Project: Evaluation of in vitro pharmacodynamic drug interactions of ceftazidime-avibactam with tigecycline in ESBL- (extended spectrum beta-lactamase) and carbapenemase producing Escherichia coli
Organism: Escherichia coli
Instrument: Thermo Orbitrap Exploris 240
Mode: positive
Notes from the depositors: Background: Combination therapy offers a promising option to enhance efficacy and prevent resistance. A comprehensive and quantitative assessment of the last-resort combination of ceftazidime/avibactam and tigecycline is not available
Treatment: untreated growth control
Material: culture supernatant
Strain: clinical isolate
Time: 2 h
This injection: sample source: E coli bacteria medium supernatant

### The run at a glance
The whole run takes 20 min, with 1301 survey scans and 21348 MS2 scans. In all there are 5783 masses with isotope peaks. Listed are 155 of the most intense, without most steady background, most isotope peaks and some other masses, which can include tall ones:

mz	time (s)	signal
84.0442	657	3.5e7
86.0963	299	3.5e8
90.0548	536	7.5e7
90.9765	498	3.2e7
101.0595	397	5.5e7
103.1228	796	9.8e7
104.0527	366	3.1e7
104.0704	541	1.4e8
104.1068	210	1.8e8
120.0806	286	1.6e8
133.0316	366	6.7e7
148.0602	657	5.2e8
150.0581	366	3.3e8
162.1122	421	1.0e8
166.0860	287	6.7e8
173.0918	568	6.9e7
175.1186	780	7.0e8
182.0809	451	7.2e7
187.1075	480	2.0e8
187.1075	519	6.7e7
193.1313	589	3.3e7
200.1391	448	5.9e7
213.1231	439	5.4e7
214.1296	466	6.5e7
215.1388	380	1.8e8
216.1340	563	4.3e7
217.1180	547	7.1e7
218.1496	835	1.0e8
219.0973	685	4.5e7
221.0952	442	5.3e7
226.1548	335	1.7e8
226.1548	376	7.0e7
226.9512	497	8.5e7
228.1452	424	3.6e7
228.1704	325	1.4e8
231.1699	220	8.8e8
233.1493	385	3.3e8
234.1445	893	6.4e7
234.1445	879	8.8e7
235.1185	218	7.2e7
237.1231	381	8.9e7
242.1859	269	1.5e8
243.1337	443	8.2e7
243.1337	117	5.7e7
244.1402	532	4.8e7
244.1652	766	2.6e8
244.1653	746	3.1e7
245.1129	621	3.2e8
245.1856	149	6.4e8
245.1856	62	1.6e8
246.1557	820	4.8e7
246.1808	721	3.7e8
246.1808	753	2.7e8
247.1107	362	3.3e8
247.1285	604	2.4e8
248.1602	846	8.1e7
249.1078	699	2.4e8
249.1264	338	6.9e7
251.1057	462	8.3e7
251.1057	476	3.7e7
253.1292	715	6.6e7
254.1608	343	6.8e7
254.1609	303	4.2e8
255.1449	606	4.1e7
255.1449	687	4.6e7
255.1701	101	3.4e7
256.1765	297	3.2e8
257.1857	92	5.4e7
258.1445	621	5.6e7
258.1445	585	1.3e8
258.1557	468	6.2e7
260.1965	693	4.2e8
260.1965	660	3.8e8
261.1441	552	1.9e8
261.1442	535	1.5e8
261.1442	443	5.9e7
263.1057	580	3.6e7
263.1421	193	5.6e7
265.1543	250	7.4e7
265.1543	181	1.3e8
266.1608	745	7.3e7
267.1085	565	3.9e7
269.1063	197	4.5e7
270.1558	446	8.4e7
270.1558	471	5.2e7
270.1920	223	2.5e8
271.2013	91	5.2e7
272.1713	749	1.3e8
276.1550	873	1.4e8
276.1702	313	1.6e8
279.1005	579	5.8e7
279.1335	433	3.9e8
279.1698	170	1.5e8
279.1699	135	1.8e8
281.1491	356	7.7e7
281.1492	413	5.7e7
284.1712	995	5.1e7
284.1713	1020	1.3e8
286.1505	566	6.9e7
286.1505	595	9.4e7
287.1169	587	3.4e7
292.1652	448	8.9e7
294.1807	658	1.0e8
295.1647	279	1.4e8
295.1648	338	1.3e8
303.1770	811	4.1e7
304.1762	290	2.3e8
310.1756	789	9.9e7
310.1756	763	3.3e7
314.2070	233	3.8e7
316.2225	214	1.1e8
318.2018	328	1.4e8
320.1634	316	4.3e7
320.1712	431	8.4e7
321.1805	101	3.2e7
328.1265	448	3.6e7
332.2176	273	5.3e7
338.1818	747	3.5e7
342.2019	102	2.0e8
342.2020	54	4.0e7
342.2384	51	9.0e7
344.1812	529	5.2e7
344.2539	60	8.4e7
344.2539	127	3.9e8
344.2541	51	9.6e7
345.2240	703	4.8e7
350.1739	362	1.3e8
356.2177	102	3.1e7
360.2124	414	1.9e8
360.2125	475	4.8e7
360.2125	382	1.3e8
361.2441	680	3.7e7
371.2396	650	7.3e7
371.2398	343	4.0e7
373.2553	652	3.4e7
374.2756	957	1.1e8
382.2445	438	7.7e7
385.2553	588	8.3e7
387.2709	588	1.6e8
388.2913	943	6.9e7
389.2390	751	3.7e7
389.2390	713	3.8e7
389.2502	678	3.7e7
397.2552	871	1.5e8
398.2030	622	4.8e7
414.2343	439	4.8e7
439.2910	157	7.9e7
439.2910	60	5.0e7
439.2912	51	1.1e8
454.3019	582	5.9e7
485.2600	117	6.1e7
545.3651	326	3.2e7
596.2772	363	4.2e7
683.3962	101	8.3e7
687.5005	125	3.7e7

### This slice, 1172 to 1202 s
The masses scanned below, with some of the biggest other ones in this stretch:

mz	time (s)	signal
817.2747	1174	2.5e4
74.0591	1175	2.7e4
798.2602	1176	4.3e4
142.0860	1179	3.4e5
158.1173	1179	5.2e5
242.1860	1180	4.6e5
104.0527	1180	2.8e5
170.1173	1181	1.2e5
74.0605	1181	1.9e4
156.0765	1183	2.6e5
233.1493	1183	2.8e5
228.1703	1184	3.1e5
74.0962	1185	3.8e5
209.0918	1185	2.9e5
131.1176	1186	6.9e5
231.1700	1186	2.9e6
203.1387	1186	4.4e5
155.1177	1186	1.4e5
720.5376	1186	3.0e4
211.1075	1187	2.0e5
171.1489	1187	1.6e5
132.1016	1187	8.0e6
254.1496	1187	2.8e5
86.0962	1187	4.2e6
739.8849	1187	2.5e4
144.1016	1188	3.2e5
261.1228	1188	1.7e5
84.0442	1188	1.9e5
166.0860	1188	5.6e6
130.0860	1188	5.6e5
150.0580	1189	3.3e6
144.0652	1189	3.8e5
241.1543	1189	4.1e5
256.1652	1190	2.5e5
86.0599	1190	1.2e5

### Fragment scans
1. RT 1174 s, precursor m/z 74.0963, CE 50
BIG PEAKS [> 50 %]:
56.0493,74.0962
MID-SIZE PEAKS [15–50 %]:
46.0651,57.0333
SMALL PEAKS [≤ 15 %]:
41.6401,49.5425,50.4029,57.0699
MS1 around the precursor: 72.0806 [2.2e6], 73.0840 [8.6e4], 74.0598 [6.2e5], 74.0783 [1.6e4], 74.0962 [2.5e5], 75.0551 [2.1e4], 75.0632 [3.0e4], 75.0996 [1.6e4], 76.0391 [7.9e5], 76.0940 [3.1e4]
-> C4H12N+; most likely C4H11N as [M+H]+. No structure assigned. The spectrum may be mixed.

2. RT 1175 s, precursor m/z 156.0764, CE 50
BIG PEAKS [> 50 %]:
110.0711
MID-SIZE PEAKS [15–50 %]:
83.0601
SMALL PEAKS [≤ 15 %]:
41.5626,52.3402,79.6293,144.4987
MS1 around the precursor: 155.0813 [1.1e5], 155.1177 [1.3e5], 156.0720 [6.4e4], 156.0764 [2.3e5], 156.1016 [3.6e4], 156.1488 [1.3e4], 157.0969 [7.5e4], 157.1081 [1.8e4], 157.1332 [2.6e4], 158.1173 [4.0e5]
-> C6H10N3O2+; most likely C6H9N3O2 as [M+H]+. No structure assigned.
Peak formulas, by exact mass: 83.0601 C4H7N2+ (loss of C2H3NO2); 110.0711 C5H8N3+ (loss of CH2O2)

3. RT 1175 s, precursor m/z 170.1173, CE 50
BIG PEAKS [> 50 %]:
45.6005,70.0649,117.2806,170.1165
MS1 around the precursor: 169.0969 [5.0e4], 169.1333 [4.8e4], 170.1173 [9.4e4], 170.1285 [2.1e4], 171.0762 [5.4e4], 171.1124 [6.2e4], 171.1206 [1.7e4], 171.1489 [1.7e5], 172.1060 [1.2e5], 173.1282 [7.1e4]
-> Composition C9H16NO2+; not identified further. This scan alone may not settle the call.

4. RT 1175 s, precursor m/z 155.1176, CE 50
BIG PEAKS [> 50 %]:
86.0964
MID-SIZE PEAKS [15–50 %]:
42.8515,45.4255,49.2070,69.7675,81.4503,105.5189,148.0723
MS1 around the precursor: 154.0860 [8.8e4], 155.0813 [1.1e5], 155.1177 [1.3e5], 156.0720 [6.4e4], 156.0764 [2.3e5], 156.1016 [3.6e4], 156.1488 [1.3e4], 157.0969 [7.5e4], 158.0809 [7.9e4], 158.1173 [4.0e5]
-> Composition C8H15N2O+; not identified further. This scan alone may not settle the call. Some main peaks are unassigned, so the spectrum may be mixed.

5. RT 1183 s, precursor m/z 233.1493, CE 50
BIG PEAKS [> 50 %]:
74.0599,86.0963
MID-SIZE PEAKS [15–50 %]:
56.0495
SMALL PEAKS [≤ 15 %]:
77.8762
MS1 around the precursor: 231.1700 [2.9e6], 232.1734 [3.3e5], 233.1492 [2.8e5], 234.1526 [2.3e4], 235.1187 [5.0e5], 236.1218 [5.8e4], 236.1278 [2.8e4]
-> C10H21N2O4+; most likely C10H20N2O4 as [M+H]+. No structure assigned. Class: Carboxylic acids and derivatives.
Peak formulas, by exact mass: 56.0495 C3H6N+; 74.0599 C3H8NO+; 86.0963 C5H12N+
Ranked candidates for C10H20N2O4 [M+H]+: Threonylleucine, CC(C)CC(NC(=O)C(N)C(C)O)C(=O)O (0.11); Thr-Ile, CCC(C)C(NC(=O)C(N)C(C)O)C(=O)O (0.05); not listed (0.84)

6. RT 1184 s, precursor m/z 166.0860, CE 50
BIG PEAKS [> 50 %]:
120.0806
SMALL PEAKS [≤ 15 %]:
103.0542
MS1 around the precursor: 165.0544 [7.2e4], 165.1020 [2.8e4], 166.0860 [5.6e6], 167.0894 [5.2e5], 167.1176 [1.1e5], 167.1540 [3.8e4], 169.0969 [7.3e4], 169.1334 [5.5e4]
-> [M+H]+ of Phenylalanine (C9H11NO2); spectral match. NC(Cc1ccccc1)C(=O)O. Class: Organic acids and derivatives / Carboxylic acids and derivatives.
Peak formulas, by exact mass: 103.0542 C8H7+ (loss of CH5NO2); 120.0806 C8H10N+ (loss of CH2O2)

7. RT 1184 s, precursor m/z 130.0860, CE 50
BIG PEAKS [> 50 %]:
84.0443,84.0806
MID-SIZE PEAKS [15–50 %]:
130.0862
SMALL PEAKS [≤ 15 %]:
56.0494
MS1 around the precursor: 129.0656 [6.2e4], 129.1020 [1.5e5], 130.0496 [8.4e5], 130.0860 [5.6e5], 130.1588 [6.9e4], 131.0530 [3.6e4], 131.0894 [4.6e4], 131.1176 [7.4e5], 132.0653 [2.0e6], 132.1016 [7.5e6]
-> C6H12NO2+; most likely C6H11NO2 as [M+H]+. No structure assigned. Class: Carboxylic acids and derivatives.
Peak formulas, by exact mass: 56.0494 C3H6N+ (loss of C3H6O2); 84.0443 C4H6NO+ (loss of C2H6O); 84.0806 C5H10N+ (loss of CH2O2); 130.0862 C6H12NO2+ (precursor)
Ranked candidates for C6H11NO2 [M+H]+: Pipecolic acid, O=C(O)C1CCCCN1 (0.35); not listed (0.65)

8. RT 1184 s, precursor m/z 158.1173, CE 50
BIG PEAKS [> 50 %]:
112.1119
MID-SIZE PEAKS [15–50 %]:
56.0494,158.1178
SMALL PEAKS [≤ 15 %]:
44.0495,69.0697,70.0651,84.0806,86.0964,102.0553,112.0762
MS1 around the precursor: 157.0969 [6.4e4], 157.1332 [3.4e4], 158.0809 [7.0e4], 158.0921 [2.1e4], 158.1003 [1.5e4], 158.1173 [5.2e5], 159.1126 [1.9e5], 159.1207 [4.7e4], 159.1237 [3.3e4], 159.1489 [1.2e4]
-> Composition C8H16NO2+; not identified further. Class: Carboxylic acids and derivatives.
Peak formulas, by exact mass: 44.0495 C2H6N+; 56.0494 C3H6N+; 69.0697 C5H9+ (loss of C3H7NO2); 70.0651 C4H8N+ (loss of C4H8O2); 84.0806 C5H10N+ (loss of C3H6O2); 86.0964 C5H12N+ (loss of C3H4O2); 102.0553 C4H8NO2+ (loss of C4H8); 112.0762 C6H10NO+ (loss of C2H6O); 112.1119 C7H14N+ (loss of CH2O2); 158.1178 C8H16NO2+ (precursor)

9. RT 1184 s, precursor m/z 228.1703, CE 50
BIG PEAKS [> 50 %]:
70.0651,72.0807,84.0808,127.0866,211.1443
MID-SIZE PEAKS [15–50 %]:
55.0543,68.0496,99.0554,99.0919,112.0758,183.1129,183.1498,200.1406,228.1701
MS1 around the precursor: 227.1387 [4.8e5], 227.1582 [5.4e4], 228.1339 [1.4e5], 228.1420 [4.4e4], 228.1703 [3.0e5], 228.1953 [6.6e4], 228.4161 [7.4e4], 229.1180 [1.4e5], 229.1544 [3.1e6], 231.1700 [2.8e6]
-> Composition C11H22N3O2+; not identified further.
Peak formulas, by exact mass: 55.0543 C4H7+; 68.0496 C4H6N+; 70.0651 C4H8N+; 72.0807 C4H10N+; 84.0808 C5H10N+; 99.0554 C4H7N2O+; 99.0919 C5H11N2+; 112.0758 C6H10NO+; 127.0866 C6H11N2O+; 183.1129 C9H15N2O2+ (loss of C2H7N); 183.1498 C10H19N2O+ (loss of CH3NO); 211.1443 C11H19N2O2+ (loss of NH3); 228.1701 C11H22N3O2+ (precursor)

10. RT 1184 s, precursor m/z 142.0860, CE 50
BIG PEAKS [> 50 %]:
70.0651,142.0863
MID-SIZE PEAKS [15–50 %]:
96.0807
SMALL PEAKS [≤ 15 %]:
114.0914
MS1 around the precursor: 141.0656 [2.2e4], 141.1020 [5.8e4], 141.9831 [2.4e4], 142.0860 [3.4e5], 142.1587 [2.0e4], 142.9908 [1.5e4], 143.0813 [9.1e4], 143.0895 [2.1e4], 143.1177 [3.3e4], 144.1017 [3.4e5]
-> Composition C7H12NO2+; not identified further.
Peak formulas, by exact mass: 70.0651 C4H8N+ (loss of C3H4O2); 96.0807 C6H10N+ (loss of CH2O2); 114.0914 C6H12NO+ (loss of CO); 142.0863 C7H12NO2+ (precursor)
Ranked candidates for C7H11NO2 [M+H]+: CC1OC(=O)C2CCCN12 (0.18); not listed (0.82)

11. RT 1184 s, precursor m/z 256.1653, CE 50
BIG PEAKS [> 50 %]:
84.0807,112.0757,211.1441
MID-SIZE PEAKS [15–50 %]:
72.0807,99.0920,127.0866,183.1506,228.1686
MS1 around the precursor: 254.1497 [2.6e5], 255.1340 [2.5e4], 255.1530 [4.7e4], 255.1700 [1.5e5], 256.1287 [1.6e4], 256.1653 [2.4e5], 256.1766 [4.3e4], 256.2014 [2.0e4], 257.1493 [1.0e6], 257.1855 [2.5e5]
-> Composition C12H22N3O3+; not identified further. Class: Carboxylic acids and derivatives.
Peak formulas, by exact mass: 72.0807 C4H10N+; 84.0807 C5H10N+; 99.0920 C5H11N2+; 112.0757 C6H10NO+; 127.0866 C6H11N2O+; 211.1441 C11H19N2O2+ (loss of CH3NO)

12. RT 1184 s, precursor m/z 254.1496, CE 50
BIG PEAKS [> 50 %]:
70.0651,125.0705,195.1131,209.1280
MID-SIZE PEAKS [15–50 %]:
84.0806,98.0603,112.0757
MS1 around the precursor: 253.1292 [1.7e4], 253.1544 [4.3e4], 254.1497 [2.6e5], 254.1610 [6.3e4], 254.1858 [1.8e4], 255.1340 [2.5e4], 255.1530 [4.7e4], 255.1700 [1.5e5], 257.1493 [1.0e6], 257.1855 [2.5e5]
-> Composition C12H20N3O3+; not identified further. Class: Carboxylic acids and derivatives.
Peak formulas, by exact mass: 70.0651 C4H8N+; 84.0806 C5H10N+; 98.0603 C5H8NO+; 112.0757 C6H10NO+; 125.0705 C6H9N2O+; 195.1131 C10H15N2O2+ (loss of C2H5NO); 209.1280 C11H17N2O2+ (loss of CH3NO)

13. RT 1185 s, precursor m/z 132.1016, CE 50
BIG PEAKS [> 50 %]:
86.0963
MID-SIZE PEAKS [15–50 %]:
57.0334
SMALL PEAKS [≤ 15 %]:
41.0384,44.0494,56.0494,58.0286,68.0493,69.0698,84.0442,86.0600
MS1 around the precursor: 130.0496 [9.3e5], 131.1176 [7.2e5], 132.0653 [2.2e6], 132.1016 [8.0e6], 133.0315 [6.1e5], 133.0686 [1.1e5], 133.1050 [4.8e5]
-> Level 3: C6H13NO2 | [M+H]+ | Leucine or isomer | C(N)(CC(C)C)C(=O)O The spectrum does not separate it from Norleucine (CCCCC(N)C(=O)O). Belongs to Organic acids and derivatives / Carboxylic acids and derivatives.
Peak formulas, by exact mass: 41.0384 C3H5+ (loss of C3H9NO2); 44.0494 C2H6N+ (loss of C4H8O2); 69.0698 C5H9+ (loss of CH5NO2); 86.0963 C5H12N+ (loss of CH2O2)

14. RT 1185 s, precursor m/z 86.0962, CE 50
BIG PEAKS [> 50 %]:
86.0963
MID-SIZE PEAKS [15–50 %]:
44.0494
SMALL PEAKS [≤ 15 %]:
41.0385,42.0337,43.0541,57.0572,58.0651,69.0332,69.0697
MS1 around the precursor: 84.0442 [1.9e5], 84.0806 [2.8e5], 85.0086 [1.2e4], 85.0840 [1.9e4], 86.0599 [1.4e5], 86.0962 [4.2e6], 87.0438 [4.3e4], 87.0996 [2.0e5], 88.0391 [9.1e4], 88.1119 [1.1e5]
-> Composition C5H12N+; not identified further. May be an in-source fragment.
Peak formulas, by exact mass: 41.0385 C3H5+ (loss of C2H7N); 42.0337 C2H4N+ (loss of C3H8); 43.0541 C3H7+ (loss of C2H5N); 44.0494 C2H6N+ (loss of C3H6); 69.0697 C5H9+ (loss of NH3); 86.0963 C5H12N+ (precursor)

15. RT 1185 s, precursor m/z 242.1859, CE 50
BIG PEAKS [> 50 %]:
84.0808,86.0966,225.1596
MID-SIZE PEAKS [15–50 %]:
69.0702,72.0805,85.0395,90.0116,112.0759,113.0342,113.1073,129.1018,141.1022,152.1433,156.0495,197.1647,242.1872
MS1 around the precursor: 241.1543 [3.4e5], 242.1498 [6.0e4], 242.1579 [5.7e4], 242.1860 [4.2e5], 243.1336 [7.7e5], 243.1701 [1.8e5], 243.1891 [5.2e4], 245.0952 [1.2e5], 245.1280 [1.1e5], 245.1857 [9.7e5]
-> Composition C12H24N3O2+; not identified further.
Peak formulas, by exact mass: 69.0702 C5H9+; 72.0805 C4H10N+; 84.0808 C5H10N+; 85.0395 C3H5N2O+; 86.0966 C5H12N+; 112.0759 C6H10NO+; 113.0342 C4H5N2O2+; 113.1073 C6H13N2+; 129.1018 C6H13N2O+; 141.1022 C7H13N2O+; 152.1433 C10H18N+ (loss of C2H6N2O2); 197.1647 C11H21N2O+ (loss of CH3NO); 225.1596 C12H21N2O2+ (loss of NH3); 242.1872 C12H24N3O2+ (precursor)

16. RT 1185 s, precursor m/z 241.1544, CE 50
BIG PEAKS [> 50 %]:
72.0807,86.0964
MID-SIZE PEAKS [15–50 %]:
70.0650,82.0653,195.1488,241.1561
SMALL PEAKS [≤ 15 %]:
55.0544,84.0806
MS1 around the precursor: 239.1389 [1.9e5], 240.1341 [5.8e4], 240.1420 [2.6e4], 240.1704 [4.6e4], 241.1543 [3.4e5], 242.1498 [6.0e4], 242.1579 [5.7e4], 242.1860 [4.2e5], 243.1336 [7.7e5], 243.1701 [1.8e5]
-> Composition C12H21N2O3+; not identified further. Class: Carboxylic acids and derivatives.
Peak formulas, by exact mass: 55.0544 C4H7+; 70.0650 C4H8N+; 72.0807 C4H10N+; 82.0653 C5H8N+; 84.0806 C5H10N+; 86.0964 C5H12N+; 195.1488 C11H19N2O+ (loss of CH2O2); 241.1561 C12H21N2O3+ (precursor)

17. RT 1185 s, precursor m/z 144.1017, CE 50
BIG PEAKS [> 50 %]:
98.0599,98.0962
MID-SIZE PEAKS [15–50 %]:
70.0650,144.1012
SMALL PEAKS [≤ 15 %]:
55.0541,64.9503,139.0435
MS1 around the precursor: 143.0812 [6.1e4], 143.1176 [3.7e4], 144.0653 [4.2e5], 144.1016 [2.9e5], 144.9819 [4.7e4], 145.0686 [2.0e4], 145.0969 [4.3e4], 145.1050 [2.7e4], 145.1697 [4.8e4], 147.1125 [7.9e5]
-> Composition C7H14NO2+; not identified further.
Peak formulas, by exact mass: 55.0541 C4H7+ (loss of C3H7NO2); 70.0650 C4H8N+ (loss of C3H6O2); 98.0599 C5H8NO+ (loss of C2H6O); 98.0962 C6H12N+ (loss of CH2O2); 144.1012 C7H14NO2+ (precursor)

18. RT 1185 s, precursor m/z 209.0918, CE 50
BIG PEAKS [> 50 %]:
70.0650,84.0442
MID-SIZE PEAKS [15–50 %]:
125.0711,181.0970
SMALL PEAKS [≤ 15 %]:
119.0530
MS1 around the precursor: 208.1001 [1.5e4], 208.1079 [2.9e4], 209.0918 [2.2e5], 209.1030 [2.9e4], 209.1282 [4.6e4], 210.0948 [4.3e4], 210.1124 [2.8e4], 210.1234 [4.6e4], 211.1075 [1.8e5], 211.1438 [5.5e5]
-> Composition C10H13N2O3+; not identified further. Class: Carboxylic acids and derivatives.
Peak formulas, by exact mass: 70.0650 C4H8N+; 84.0442 C4H6NO+; 125.0711 C6H9N2O+ (loss of C4H4O2); 181.0970 C9H13N2O2+ (loss of CO)
Ranked candidates: 1,7-diazatricyclo[7.3.0.03,7]dodecane-2,6,8-trione, O=C1C2CCC(=O)N2C(=O)C2CCCN12 as [M+H]+ (0.21); Cyclo(Pro-Glu), O=C(O)CCC1NC(=O)C2CCCN2C1=O as [M+H-H2O]+ (0.10); PyroGlu-Pro, O=C1CCC(C(=O)N2CCCC2C(=O)O)N1 as [M+H-H2O]+ (0.06); not listed (0.63)

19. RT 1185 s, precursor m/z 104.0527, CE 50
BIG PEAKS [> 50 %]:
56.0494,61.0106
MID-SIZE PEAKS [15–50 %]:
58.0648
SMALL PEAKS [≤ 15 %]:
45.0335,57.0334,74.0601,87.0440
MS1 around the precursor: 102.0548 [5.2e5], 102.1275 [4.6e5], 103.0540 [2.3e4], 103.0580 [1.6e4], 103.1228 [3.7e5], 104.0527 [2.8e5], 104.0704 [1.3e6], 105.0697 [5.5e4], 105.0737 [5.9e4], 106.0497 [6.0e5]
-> C4H10NS+; most likely C4H9NS as [M+H]+. No structure assigned.
Peak formulas, by exact mass: 56.0494 C3H6N+ (loss of CH4S); 58.0648 C3H8N+ (loss of CH2S); 61.0106 C2H5S+ (loss of C2H5N)
Ranked candidates for C4H9NS [M+H]+: CSCCC=N (in silico) (0.17); 1-(methylsulfanylmethyl)aziridine, CSCN1CC1 (0.10); N-(methylsulfanylmethyl)ethenamine, C=CNCSC (0.05); not listed (0.68)

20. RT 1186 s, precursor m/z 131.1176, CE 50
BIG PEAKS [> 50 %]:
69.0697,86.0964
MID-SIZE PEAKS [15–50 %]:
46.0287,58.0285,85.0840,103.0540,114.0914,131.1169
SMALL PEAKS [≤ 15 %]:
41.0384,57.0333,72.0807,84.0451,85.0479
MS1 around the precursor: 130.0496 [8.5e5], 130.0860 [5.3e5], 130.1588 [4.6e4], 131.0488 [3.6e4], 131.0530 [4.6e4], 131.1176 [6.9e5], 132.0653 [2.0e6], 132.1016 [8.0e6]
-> C6H15N2O+; most likely C6H14N2O as [M+H]+. No structure assigned. Class: Carboxylic acids and derivatives.
Peak formulas, by exact mass: 41.0384 C3H5+ (loss of C3H10N2O); 46.0287 CH4NO+ (loss of C5H11N); 57.0333 C3H5O+ (loss of C3H10N2); 58.0285 C2H4NO+ (loss of C4H11N); 69.0697 C5H9+ (loss of CH6N2O); 72.0807 C4H10N+ (loss of C2H5NO); 86.0964 C5H12N+ (loss of CH3NO); 114.0914 C6H12NO+ (loss of NH3); 131.1169 C6H15N2O+ (precursor)
Ranked candidates for C6H14N2O [M+H]+: N-(5-aminopentyl)formamide, NCCCCCNC=O (0.45); not listed (0.55)

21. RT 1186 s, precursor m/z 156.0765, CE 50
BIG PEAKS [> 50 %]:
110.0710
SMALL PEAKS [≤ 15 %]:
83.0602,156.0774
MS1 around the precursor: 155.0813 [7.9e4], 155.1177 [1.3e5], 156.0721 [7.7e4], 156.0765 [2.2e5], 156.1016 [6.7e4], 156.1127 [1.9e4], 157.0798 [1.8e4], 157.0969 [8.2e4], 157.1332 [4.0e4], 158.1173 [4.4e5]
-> [M+H]+ of C6H9N3O2: histidine, NC(Cc1c[nH]cn1)C(=O)O. Class: Carboxylic acids and derivatives.
Peak formulas, by exact mass: 83.0602 C4H7N2+ from *Cc1c[nH]cn1; 110.0710 C5H8N3+ histidine immonium; 156.0774 C6H10N3O2+ (precursor)
Ranked candidates for C6H9N3O2 [M+H]+: histidine, NC(Cc1c[nH]cn1)C(=O)O (0.95); not listed (0.05)

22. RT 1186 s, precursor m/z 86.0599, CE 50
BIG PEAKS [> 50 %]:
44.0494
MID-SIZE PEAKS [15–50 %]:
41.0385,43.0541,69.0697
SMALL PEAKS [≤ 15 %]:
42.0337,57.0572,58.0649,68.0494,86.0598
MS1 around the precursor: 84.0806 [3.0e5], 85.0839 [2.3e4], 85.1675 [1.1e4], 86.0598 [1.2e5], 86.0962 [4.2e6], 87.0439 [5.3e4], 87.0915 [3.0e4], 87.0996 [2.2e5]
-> C4H8NO+; most likely C4H7NO as [M+H]+. No structure assigned.
Peak formulas, by exact mass: 41.0385 C3H5+ (loss of CH3NO); 42.0337 C2H4N+ (loss of C2H4O); 43.0541 C3H7+ (loss of HNCO); 44.0494 C2H6N+ (loss of C2H2O); 86.0598 C4H8NO+ (precursor)
Ranked candidates for C4H7NO [M+H]+: pyrrolidin-3-one, O=C1CCNC1 (0.10); 2-methylazetidin-3-one, CC1NCC1=O (0.03); not listed (0.87)

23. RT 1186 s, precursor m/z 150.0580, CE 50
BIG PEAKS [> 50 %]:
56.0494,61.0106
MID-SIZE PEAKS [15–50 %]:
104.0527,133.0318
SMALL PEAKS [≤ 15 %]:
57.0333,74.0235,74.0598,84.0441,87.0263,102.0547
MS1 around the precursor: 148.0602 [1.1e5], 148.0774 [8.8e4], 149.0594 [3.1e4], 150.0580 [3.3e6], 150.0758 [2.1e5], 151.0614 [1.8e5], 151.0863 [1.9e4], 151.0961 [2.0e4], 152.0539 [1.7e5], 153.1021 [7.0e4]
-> Level 2: Methionine | C5H11NO2S | [M+H]+ | CSCCC(N)C(=O)O.
Peak formulas, by exact mass: 56.0494 C3H6N+ (loss of C2H6O2S); 57.0333 C3H5O+ (loss of C2H7NOS); 61.0106 C2H5S+ (loss of C3H7NO2); 74.0235 C2H4NO2+ (loss of C3H8S); 74.0598 C3H8NO+ (loss of C2H4OS); 84.0441 C4H6NO+; 87.0263 C4H7S+ (loss of CH5NO2); 102.0547 C4H8NO2+ (loss of CH4S); 104.0527 C4H10NS+ (loss of CH2O2); 133.0318 C5H9O2S+ (loss of NH3)

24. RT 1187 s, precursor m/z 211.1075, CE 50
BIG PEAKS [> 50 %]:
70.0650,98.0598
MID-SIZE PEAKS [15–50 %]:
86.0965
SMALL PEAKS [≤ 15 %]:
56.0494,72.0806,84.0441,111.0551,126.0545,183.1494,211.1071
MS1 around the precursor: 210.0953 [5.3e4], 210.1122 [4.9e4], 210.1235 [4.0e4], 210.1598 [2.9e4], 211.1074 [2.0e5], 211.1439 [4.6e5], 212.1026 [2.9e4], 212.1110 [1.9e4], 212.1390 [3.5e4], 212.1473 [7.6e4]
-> Composition C10H15N2O3+; not identified further.
Peak formulas, by exact mass: 56.0494 C3H6N+; 70.0650 C4H8N+; 72.0806 C4H10N+; 84.0441 C4H6NO+; 86.0965 C5H12N+; 98.0598 C5H8NO+; 111.0551 C5H7N2O+; 126.0545 C6H8NO2+ (loss of C4H7NO); 211.1071 C10H15N2O3+ (precursor)
Ranked candidates for C10H14N2O3 [M+H]+: Cyclic-Pro-hyp, O=C1C2CC(O)CN2C(=O)C2CCCN12 (0.10); not listed (0.90)

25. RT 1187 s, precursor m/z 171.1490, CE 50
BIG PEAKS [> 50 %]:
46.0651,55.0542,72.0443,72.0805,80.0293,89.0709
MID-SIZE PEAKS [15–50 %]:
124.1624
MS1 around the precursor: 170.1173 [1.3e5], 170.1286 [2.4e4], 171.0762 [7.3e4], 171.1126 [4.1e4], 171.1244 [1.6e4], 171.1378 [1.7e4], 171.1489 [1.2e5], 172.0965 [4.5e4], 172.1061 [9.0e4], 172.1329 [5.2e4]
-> C9H19N2O+; most likely C9H18N2O as [M+H]+. No structure assigned.
Peak formulas, by exact mass: 46.0651 C2H8N+; 55.0542 C4H7+; 72.0443 C3H6NO+ (loss of C6H13N); 72.0805 C4H10N+ (loss of C5H9NO); 89.0709 C3H9N2O+ (loss of C6H10)
Ranked candidates for C9H18N2O [M+H]+: 3-Cyclohexyl-1,1-dimethylurea, CN(C)C(=O)NC1CCCCC1 (0.28); not listed (0.72)

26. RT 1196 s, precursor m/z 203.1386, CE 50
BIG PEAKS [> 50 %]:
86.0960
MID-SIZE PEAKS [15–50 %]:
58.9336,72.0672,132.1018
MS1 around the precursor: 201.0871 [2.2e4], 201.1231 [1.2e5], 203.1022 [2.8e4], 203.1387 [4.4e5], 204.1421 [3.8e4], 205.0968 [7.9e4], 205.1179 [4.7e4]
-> C9H19N2O3+; most likely C9H18N2O3 as [M+H]+. No structure assigned.
Peak formulas, by exact mass: 86.0960 C5H12N+; 132.1018 C6H14NO2+ (loss of C3H5NO)

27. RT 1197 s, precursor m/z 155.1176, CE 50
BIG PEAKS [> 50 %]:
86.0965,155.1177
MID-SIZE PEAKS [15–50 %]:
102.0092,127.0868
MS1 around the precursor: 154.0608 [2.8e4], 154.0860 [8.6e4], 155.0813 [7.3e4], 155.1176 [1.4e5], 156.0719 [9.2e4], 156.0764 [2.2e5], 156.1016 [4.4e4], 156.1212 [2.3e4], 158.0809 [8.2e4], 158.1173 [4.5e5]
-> C8H15N2O+; most likely C8H14N2O as [M+H]+. No structure assigned.
Peak formulas, by exact mass: 86.0965 C5H12N+ (loss of C3H3NO); 127.0868 C6H11N2O+ (loss of C2H4); 155.1177 C8H15N2O+ (precursor)

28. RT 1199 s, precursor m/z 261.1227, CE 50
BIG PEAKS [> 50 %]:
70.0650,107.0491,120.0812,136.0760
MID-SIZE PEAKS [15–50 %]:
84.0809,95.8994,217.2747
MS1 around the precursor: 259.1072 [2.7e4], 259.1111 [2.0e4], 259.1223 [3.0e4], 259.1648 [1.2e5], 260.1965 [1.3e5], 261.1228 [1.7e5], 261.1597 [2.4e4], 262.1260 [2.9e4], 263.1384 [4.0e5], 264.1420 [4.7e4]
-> Tentatively cyclo(tyrosyl-prolyl), O=C1NC(Cc2ccc(O)cc2)C(=O)N2CCCC12 or a related isomer (C14H16N2O3, [M+H]+). Class: Carboxylic acids and derivatives.
Peak formulas, by exact mass: 70.0650 C4H8N+; 84.0809 C5H10N+; 107.0491 C7H7O+; 120.0812 C8H10N+; 136.0760 C8H10NO+

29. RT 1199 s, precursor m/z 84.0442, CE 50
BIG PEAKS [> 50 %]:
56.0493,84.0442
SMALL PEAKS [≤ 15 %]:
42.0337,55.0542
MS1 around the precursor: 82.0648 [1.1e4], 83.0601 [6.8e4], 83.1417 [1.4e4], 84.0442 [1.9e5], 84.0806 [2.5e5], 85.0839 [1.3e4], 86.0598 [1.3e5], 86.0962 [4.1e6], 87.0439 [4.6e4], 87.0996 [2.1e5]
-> C4H6NO+; most likely C4H5NO as [M+H]+. No structure assigned. The spectrum may be mixed.
Peak formulas, by exact mass: 42.0337 C2H4N+ (loss of C2H2O); 56.0493 C3H6N+ (loss of CO); 84.0442 C4H6NO+ (precursor)

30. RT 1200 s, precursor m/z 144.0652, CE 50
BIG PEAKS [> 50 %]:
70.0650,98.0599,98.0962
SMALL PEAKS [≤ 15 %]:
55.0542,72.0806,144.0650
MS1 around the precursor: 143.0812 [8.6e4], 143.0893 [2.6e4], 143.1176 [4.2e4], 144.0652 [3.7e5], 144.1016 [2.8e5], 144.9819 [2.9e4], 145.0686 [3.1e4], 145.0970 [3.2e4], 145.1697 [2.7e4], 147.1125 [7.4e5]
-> C6H10NO3+; most likely C6H9NO3 as [M+H]+. No structure assigned.
Peak formulas, by exact mass: 55.0542 C4H7+ (loss of C2H3NO3); 70.0650 C4H8N+ (loss of C2H2O3); 72.0806 C4H10N+ (loss of C2O3); 98.0599 C5H8NO+ (loss of CH2O2); 144.0650 C6H10NO3+ (precursor)
Ranked candidates for C6H9NO3 [M+H]+: O=C1CCCC(C(=O)O)N1 (0.10); [(2R)-1-methyl-5-oxopyrrolidin-2-yl] formate, CN1C(=O)CCC1OC=O (0.03); not listed (0.87)

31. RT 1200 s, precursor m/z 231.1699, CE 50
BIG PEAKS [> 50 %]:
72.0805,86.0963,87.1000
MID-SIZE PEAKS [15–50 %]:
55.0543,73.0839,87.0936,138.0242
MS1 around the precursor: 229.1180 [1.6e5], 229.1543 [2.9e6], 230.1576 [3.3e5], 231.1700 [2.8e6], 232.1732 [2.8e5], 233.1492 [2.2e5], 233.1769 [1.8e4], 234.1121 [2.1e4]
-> C11H23N2O3+; most likely C11H22N2O3 as [M+H]+. No structure assigned. Class: Carboxylic acids and derivatives.
Peak formulas, by exact mass: 55.0543 C4H7+; 72.0805 C4H10N+; 86.0963 C5H12N+
Ranked candidates for C11H22N2O3 [M+H]+: Valylleucine, CC(C)CC(NC(=O)C(N)C(C)C)C(=O)O (0.13); ValylIsoleucine, CCC(C)C(NC(=O)C(N)C(C)C)C(=O)O (0.09); not listed (0.78)

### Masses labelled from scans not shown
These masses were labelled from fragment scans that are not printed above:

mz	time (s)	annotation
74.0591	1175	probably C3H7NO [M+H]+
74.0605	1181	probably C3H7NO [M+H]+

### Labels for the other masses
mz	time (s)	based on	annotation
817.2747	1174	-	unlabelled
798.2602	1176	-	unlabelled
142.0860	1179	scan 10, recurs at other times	C7H12NO2+ (perhaps background, or a peak's tail)
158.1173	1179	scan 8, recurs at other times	C8H16NO2+ (perhaps background, or a peak's tail)
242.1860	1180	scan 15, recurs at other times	C12H24N3O2+ (perhaps background, or a peak's tail)
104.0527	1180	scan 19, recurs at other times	probably C4H9NS [M+H]+ (perhaps background, or a peak's tail)
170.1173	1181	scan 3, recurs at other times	probably C9H16NO2+ (perhaps background, or a peak's tail)
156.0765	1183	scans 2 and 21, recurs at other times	histidine, C6H9N3O2 [M+H]+ (perhaps background, or a peak's tail)
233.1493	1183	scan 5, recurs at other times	probably C10H20N2O4 [M+H]+ (perhaps background, or a peak's tail)
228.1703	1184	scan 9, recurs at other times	C11H22N3O2+ (perhaps background, or a peak's tail)
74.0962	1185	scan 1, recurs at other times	probably C4H11N [M+H]+ (the spectrum may be mixed) (perhaps background, or a peak's tail)
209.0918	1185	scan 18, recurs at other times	C10H13N2O3+ (perhaps background, or a peak's tail)
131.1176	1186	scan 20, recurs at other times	probably C6H14N2O [M+H]+ (perhaps background, or a peak's tail)
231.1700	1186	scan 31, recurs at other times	probably C11H22N2O3 [M+H]+ (perhaps background, or a peak's tail)
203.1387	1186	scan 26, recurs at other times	probably C9H18N2O3 [M+H]+ (perhaps background, or a peak's tail)
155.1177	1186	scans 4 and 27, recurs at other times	probably C8H14N2O [M+H]+ (perhaps background, or a peak's tail)
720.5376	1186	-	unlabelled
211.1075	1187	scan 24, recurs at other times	C10H15N2O3+ (perhaps background, or a peak's tail)
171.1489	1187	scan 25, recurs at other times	probably C9H18N2O [M+H]+ (perhaps background, or a peak's tail)
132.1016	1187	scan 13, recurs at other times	tentatively Leucine or an isomer, C6H13NO2 [M+H]+ (perhaps background, or a peak's tail)
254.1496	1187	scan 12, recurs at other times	C12H20N3O3+ (perhaps background, or a peak's tail)
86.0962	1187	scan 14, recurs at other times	C5H12N+ (perhaps background, or a peak's tail)
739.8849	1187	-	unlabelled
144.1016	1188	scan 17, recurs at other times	C7H14NO2+ (perhaps background, or a peak's tail)
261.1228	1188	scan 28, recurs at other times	tentatively cyclo(tyrosyl-prolyl) or an isomer, C14H16N2O3 [M+H]+ (perhaps background, or a peak's tail)
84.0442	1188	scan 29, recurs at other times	probably C4H5NO [M+H]+ (the spectrum may be mixed) (perhaps background, or a peak's tail)
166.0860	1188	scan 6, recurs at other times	putatively Phenylalanine, C9H11NO2 [M+H]+ (perhaps background, or a peak's tail)
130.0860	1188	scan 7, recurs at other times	probably C6H11NO2 [M+H]+ (perhaps background, or a peak's tail)
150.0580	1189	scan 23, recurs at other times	putatively Methionine, C5H11NO2S [M+H]+ (perhaps background, or a peak's tail)
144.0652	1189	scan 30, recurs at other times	probably C6H9NO3 [M+H]+ (perhaps background, or a peak's tail)
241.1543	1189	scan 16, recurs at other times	C12H21N2O3+ (perhaps background, or a peak's tail)
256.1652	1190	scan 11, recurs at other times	C12H22N3O3+ (perhaps background, or a peak's tail)
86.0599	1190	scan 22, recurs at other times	probably C4H7NO [M+H]+ (perhaps background, or a peak's tail)